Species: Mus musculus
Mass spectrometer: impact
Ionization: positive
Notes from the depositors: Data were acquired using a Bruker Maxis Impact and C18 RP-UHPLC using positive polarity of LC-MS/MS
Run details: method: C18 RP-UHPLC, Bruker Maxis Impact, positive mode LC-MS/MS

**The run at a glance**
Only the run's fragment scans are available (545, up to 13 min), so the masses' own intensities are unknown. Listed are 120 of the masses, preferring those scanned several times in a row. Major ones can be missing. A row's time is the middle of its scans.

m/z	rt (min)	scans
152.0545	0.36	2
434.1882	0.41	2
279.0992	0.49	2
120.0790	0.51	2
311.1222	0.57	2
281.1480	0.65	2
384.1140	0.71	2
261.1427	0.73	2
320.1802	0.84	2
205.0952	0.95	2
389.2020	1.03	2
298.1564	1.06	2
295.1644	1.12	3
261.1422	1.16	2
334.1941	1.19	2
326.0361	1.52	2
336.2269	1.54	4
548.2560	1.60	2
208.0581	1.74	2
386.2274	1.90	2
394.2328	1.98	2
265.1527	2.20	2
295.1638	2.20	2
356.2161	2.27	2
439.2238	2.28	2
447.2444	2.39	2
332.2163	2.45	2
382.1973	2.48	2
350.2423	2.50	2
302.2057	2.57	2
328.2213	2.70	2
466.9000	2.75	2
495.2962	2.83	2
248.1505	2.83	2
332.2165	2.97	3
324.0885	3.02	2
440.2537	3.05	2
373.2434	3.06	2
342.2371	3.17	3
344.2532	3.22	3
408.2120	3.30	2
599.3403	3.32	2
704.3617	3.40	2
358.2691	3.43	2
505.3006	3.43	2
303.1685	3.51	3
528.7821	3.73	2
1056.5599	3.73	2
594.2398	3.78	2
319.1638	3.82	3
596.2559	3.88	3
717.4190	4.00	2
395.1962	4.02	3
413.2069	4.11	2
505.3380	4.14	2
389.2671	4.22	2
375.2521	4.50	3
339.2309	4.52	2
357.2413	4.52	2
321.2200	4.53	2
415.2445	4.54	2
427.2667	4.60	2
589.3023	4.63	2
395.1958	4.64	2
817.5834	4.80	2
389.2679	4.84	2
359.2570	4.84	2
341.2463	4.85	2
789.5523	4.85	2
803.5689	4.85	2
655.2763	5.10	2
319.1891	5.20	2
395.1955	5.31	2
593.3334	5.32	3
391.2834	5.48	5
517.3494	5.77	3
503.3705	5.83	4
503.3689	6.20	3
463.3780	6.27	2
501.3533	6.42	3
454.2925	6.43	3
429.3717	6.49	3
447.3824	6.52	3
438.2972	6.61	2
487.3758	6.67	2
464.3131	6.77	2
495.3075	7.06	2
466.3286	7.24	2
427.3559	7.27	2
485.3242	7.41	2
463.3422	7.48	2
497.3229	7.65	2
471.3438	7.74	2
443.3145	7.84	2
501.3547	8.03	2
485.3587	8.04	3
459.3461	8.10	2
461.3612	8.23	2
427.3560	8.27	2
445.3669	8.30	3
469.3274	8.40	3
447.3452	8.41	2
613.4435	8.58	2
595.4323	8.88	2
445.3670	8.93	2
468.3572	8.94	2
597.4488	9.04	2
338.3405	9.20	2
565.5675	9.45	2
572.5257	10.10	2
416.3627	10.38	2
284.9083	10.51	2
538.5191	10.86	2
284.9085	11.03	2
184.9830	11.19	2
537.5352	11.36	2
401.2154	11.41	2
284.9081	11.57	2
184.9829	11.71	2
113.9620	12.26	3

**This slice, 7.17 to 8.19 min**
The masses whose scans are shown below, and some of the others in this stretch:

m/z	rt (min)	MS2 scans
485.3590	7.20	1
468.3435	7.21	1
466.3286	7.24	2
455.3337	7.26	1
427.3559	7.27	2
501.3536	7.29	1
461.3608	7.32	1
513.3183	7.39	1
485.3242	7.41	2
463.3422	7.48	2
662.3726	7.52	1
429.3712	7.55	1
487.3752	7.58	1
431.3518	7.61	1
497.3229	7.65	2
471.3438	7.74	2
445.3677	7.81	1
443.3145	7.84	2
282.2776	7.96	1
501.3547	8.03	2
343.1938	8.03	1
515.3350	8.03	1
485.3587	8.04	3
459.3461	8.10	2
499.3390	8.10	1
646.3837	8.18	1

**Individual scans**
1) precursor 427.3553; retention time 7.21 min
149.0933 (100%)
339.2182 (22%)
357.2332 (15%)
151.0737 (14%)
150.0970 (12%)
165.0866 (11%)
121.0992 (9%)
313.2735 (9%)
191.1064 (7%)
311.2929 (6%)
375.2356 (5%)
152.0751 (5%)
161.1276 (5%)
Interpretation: The ion is C29H47O2+. Likely class: Prenol lipids. A better scan would help confirm this.
Chance of each structure for C29H46O2 [M+H]+: CC(C)=CCCC(C)=CCCC(C)CCCC1(C)CCc2c(C)c(O)c(C)c(C)c2O1: 0.36; CC(C)=CCCC(C)=CCCC(C)=CCCC(C)CCc1c(C)c(O)c(C)c(C)c1O: 0.12; none of these: 0.52
Assigned peaks: m/z 121.0992 C9H13+; m/z 149.0933 C10H13O+; m/z 151.0737 C9H11O2+; m/z 191.1064 C12H15O2+; m/z 311.2929 C20H39O2+ loss of C9H8

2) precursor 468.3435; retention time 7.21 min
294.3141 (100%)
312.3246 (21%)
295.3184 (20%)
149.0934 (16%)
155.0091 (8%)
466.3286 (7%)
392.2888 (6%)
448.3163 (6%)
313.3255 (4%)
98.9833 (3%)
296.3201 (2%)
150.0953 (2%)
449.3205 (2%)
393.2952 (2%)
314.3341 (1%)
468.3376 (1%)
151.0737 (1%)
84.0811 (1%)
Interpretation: Probably LPE O-18:0, C23H50NO6P, as [M+H]+.
Assigned peaks: m/z 149.0934 C10H13O+; m/z 155.0091 C3H8O5P+; m/z 294.3141 C20H40N+; m/z 312.3246 C20H42NO+ loss of C3H9O5P; m/z 392.2888 C20H43NO4P+ loss of C3H8O2; m/z 468.3376 precursor

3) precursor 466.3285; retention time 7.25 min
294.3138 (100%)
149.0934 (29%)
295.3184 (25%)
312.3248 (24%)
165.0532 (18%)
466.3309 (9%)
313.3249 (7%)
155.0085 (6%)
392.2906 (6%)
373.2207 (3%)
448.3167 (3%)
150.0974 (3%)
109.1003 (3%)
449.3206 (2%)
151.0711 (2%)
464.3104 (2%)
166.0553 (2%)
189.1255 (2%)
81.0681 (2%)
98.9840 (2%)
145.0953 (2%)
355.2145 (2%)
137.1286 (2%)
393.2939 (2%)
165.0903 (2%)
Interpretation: Likely formula C23H48NO6P ([M+H]+, ion C23H49NO6P+).
Chance of each structure for C23H48NO6P [M+H]+: CCCCCCCCC=CCCCCCCCCNCCOP(=O)(O)OCC(O)CO (in silico): 0.09; none of these: 0.91
Assigned peaks: m/z 149.0934 C10H13O+; m/z 155.0085 C3H8O5P+; m/z 165.0532 C9H9O3+; m/z 294.3138 C20H40N+ loss of C3H9O6P; m/z 312.3248 C20H42NO+ loss of C3H7O5P; m/z 392.2906 C20H43NO4P+ loss of C3H6O2

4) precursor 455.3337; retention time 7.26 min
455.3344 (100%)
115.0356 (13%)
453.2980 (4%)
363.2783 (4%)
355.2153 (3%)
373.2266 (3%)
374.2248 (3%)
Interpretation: Ion formula probably C24H48NaO6+. A better scan would help confirm this.

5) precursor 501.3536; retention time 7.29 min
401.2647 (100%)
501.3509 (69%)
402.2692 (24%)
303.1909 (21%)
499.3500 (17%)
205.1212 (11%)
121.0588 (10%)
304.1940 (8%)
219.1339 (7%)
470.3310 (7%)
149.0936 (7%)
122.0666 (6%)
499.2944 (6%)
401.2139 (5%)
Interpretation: Tentatively Cc1c(C)c2c(c(C)c1O)CCC(C)(CCCC(C)CCCC(C)(O)CCC(O)C(C)(C)O)O2 or a related isomer (C29H50O5, [M+Na]+). Likely class: Prenol lipids. Another ion of the same compound would help confirm this.
Assigned peaks: m/z 205.1212 C13H17O2+; m/z 401.2647 C23H38NaO4+ loss of C6H12O; m/z 501.3509 precursor

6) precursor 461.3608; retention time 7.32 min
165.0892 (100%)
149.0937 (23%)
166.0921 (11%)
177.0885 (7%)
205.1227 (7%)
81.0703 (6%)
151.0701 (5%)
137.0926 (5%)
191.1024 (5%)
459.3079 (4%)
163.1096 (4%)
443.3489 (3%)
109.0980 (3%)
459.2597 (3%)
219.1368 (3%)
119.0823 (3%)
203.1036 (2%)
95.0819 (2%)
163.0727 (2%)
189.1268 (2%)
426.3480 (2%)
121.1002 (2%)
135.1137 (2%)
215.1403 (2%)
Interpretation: Tentatively 13'-carboxy-alpha-tocopherol, Cc1c(C)c2c(c(C)c1O)CCC(C)(CCCC(C)CCCC(C)CCCC(C)C(=O)O)O2 or a related isomer (C29H48O4, [M+H]+). Likely class: Prenol lipids. A better scan would help confirm this.
Assigned peaks: m/z 81.0703 C6H9+; m/z 149.0937 C10H13O+; m/z 165.0892 C10H13O2+; m/z 177.0885 C11H13O2+

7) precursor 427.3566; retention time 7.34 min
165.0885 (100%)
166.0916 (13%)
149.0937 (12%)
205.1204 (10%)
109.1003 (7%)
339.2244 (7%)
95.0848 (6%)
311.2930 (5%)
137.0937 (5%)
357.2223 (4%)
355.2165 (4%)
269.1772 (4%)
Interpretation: The ion is C29H47O2+.
Chance of each structure for C29H46O2 [M+H]+: CC(C)=CCCC(C)=CCCC(C)CCCC1(C)CCc2c(C)c(O)c(C)c(C)c2O1: 0.33; CC(C)=CCCC(C)=CCCC(C)=CCCC(C)CCc1c(C)c(O)c(C)c(C)c1O: 0.06; none of these: 0.61
Assigned peaks: m/z 95.0848 C7H11+; m/z 109.1003 C8H13+; m/z 137.0937 C9H13O+; m/z 149.0937 C10H13O+; m/z 165.0885 C10H13O2+; m/z 205.1204 C13H17O2+; m/z 311.2930 C20H39O2+ loss of C9H8

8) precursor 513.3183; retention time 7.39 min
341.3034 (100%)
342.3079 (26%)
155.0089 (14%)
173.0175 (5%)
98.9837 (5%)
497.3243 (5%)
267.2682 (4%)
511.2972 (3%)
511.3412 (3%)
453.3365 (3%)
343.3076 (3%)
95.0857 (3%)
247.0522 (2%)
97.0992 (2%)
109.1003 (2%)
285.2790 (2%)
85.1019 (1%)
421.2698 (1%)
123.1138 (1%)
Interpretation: Probably LPG 18:0, C24H49O9P, as [M+H]+.
Assigned peaks: m/z 98.9837 H4O4P+; m/z 155.0089 C3H8O5P+; m/z 173.0175 C3H10O6P+; m/z 341.3034 C21H41O3+ loss of C3H9O6P

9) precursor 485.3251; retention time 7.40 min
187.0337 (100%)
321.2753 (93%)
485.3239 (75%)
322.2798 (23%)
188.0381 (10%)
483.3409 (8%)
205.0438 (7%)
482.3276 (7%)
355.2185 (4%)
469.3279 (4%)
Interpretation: Ion formula probably C28H46NaO5+.
Assigned peaks: m/z 187.0337 C9H8NaO3+; m/z 205.0438 C9H10NaO4+; m/z 355.2185 C21H32NaO3+ loss of C7H14O2; m/z 485.3239 precursor

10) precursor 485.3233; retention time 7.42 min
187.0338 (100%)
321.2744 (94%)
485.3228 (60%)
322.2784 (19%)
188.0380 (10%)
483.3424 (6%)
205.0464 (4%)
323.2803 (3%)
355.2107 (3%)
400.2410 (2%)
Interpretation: Ion formula probably C28H46NaO5+.
Assigned peaks: m/z 187.0338 C9H8NaO3+; m/z 485.3228 precursor

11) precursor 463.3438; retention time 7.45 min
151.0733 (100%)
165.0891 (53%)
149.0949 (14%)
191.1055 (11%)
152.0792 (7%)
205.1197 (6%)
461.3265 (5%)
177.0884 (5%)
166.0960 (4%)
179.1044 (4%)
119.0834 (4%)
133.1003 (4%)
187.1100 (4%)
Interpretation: The ion is C28H47O5+.
Assigned peaks: m/z 149.0949 C10H13O+; m/z 151.0733 C9H11O2+; m/z 165.0891 C10H13O2+; m/z 177.0884 C11H13O2+; m/z 191.1055 C12H15O2+; m/z 205.1197 C13H17O2+

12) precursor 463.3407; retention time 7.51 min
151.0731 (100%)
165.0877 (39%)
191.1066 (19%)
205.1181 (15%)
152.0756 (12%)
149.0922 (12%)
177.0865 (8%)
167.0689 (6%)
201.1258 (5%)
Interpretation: The ion is C28H47O5+. A better scan would help confirm this.
Assigned peaks: m/z 151.0731 C9H11O2+; m/z 165.0877 C10H13O2+; m/z 167.0689 C9H11O3+; m/z 201.1258 C14H17O+; m/z 205.1181 C13H17O2+

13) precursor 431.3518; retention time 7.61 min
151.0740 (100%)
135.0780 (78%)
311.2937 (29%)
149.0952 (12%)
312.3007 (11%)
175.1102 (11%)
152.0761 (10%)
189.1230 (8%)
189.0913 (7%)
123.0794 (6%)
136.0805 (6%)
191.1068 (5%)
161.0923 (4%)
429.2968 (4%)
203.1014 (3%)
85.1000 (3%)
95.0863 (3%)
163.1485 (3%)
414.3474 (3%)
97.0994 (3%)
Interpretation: The ion is C28H47O3+.
Chance of each structure for C28H46O3 [M+H]+: Cc1ccc2c(c1C)OC(C)(CCCC(C)CCCC(C)CCCC(C)C(=O)O)CC2 (in silico): 0.14; none of these: 0.86
Assigned peaks: m/z 123.0794 C8H11O+; m/z 135.0780 C9H11O+; m/z 149.0952 C10H13O+; m/z 151.0740 C9H11O2+; m/z 175.1102 C12H15O+; m/z 311.2937 C20H39O2+ loss of C8H8O

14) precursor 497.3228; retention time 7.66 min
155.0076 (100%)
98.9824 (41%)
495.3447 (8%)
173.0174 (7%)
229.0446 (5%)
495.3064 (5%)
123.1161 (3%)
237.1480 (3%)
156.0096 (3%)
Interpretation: Lipid LPG O-18:1 (C24H49O8P, [M+H]+); chains and positions are not fixed.
Assigned peaks: m/z 98.9824 H4O4P+; m/z 155.0076 C3H8O5P+; m/z 229.0446 C6H14O7P+

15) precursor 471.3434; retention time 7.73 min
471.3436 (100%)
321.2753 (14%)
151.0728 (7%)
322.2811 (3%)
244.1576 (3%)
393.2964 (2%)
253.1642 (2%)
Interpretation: Ion formula probably C28H48NaO4+. A better scan would help confirm this.

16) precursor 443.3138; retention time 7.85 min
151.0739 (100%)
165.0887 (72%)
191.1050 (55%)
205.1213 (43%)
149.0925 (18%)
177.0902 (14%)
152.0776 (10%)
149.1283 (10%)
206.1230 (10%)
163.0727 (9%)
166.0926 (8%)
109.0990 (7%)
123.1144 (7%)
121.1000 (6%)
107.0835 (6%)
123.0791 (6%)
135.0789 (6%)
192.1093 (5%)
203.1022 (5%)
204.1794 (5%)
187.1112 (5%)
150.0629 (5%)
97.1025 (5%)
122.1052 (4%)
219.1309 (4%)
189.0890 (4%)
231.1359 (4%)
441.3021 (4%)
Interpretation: Tentatively CC(=CCCC1(C)CCc2c(C)c(O)cc(C)c2O1)CCC=C(C)CCCC(C)C(=O)O or a related isomer (C28H42O4, [M+H]+). Likely class: Prenol lipids.
Chance of each structure for C28H42O4 [M+H]+: CC(=CCCC1(C)CCc2c(C)c(O)cc(C)c2O1)CCC=C(C)CCCC(C)C(=O)O: 0.08; COc1cc(C)c2c(c1)CCC(C)(CCC=C(C)CCC=C(C)CCCC(C)C(=O)O)O2: 0.08; CC(=CCCC1(C)CCc2cc(O)c(C)c(C)c2O1)CCC=C(C)CCCC(C)C(=O)O (in silico): 0.07; COC(=O)C(C)CCCC(C)=CCCC(C)=CCCC1(C)CCc2cc(O)cc(C)c2O1: 0.04; none of these: 0.73
Assigned peaks: m/z 107.0835 C8H11+; m/z 109.0990 C8H13+; m/z 121.1000 C9H13+; m/z 123.0791 C8H11O+; m/z 123.1144 C9H15+; m/z 135.0789 C9H11O+; m/z 151.0739 C9H11O2+; m/z 163.0727 C10H11O2+; m/z 165.0887 C10H13O2+; m/z 177.0902 C11H13O2+; m/z 187.1112 C13H15O+; m/z 189.0890 C12H13O2+; m/z 191.1050 C12H15O2+; m/z 205.1213 C13H17O2+; m/z 231.1359 C15H19O2+

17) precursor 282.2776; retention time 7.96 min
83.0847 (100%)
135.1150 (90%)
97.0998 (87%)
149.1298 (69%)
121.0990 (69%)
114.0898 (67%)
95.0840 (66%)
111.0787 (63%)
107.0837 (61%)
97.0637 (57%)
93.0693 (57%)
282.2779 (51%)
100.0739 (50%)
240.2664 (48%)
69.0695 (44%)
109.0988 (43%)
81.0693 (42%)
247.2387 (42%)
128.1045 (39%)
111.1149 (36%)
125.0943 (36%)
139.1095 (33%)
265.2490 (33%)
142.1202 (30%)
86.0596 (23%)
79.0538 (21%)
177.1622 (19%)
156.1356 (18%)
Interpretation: A weak lead: FA 18:1 amide, C18H35NO, [M+H]+.
Assigned peaks: m/z 69.0695 C5H9+; m/z 79.0538 C6H7+; m/z 81.0693 C6H9+; m/z 83.0847 C6H11+ loss of C12H25NO; m/z 86.0596 C4H8NO+ loss of C14H28; m/z 93.0693 C7H9+; m/z 95.0840 C7H11+ loss of C11H25NO; m/z 97.0637 C6H9O+ loss of C12H27N; m/z 97.0998 C7H13+ loss of C11H23NO; m/z 100.0739 C5H10NO+ loss of C13H26; m/z 107.0837 C8H11+; m/z 109.0988 C8H13+ loss of C10H23NO; m/z 111.0787 C7H11O+ loss of C11H25N; m/z 111.1149 C8H15+ loss of C10H21NO; m/z 114.0898 C6H12NO+ loss of C12H24; m/z 121.0990 C9H13+; m/z 125.0943 C8H13O+ loss of C10H23N; m/z 128.1045 C7H14NO+ loss of C11H22; m/z 135.1150 C10H15+; m/z 139.1095 C9H15O+ loss of C9H21N; m/z 142.1202 C8H16NO+ loss of C10H20; m/z 149.1298 C11H17+; m/z 156.1356 C9H18NO+ loss of C9H18; m/z 240.2664 C16H34N+ loss of C2H2O; m/z 247.2387 C18H31+ loss of H2O + NH3; m/z 265.2490 C18H33O+ loss of NH3; m/z 282.2779 precursor

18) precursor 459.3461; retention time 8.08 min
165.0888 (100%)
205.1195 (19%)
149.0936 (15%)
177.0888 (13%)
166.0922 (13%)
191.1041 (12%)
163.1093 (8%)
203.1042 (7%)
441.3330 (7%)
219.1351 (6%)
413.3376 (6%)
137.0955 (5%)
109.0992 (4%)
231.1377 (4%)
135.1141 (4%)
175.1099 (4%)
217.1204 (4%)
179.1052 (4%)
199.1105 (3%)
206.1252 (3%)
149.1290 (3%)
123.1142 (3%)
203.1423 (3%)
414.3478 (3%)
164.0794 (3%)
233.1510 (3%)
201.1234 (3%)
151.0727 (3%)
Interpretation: The ion is C29H47O4+. Likely class: Prenol lipids.
Assigned peaks: m/z 109.0992 C8H13+; m/z 135.1141 C10H15+; m/z 137.0955 C9H13O+; m/z 149.0936 C10H13O+; m/z 163.1093 C11H15O+; m/z 165.0888 C10H13O2+; m/z 177.0888 C11H13O2+; m/z 191.1041 C12H15O2+; m/z 203.1042 C13H15O2+; m/z 205.1195 C13H17O2+; m/z 219.1351 C14H19O2+; m/z 231.1377 C15H19O2+; m/z 413.3376 C28H45O2+ loss of CH2O2; m/z 441.3330 C29H45O3+ loss of H2O

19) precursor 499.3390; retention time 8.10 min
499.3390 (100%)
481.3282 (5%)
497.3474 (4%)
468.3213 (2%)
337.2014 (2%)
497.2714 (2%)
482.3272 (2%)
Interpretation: Ion formula probably C29H48NaO5+. A better scan would help confirm this.

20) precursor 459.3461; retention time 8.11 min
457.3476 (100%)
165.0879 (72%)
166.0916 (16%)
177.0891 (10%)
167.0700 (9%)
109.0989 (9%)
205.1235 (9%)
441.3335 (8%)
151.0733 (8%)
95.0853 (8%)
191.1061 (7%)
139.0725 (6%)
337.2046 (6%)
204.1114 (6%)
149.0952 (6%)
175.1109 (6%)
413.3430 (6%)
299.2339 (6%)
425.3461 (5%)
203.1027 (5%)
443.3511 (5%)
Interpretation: The ion is C29H47O4+. A better scan would help confirm this. Some main peaks are unassigned, so the spectrum may be mixed.

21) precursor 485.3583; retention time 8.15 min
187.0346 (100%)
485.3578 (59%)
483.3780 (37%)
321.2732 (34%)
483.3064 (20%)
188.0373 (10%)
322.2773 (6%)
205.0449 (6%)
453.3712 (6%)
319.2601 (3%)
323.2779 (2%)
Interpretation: Likely formula C29H50O4 ([M+Na]+, ion C29H50NaO4+). Another ion of the same compound would help confirm this.
Assigned peaks: m/z 187.0346 C9H8NaO3+; m/z 205.0449 C9H10NaO4+; m/z 485.3578 precursor

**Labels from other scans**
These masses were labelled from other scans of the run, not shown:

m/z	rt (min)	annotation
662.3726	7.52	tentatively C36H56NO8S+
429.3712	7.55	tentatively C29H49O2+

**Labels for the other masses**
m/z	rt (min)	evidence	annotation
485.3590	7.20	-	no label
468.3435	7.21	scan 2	likely LPE O-18:0, C23H50NO6P [M+H]+
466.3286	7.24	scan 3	probably C23H48NO6P [M+H]+
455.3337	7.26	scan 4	tentatively C24H48NaO6+
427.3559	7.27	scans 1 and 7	probably C29H47O2+
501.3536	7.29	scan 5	tentatively Cc1c(C)c2c(c(C)c1O)CCC(C)(CCCC(C)CCCC(C)(O)CCC(O)C(C)(C)O)O2 or an isomer, C29H50O5 [M+Na]+
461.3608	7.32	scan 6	tentatively 13'-carboxy-alpha-tocopherol or an isomer, C29H48O4 [M+H]+
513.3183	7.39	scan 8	likely LPG 18:0, C24H49O9P [M+H]+
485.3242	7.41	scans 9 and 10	tentatively C28H46NaO5+
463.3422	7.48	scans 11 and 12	C28H47O5+
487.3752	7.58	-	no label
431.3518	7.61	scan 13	C28H47O3+
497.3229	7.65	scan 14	LPG O-18:1, C24H49O8P [M+H]+
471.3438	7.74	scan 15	tentatively C28H48NaO4+
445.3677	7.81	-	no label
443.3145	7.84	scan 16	tentatively CC(=CCCC1(C)CCc2c(C)c(O)cc(C)c2O1)CCC=C(C)CCCC(C)C(=O)O or an isomer, C28H42O4 [M+H]+
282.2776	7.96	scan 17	tentatively FA 18:1 amide, C18H35NO [M+H]+, usually a lab contaminant
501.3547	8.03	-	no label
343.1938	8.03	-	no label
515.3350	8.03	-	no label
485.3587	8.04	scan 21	probably C29H50O4 [M+Na]+
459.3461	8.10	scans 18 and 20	C29H47O4+
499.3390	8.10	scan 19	tentatively C29H48NaO5+
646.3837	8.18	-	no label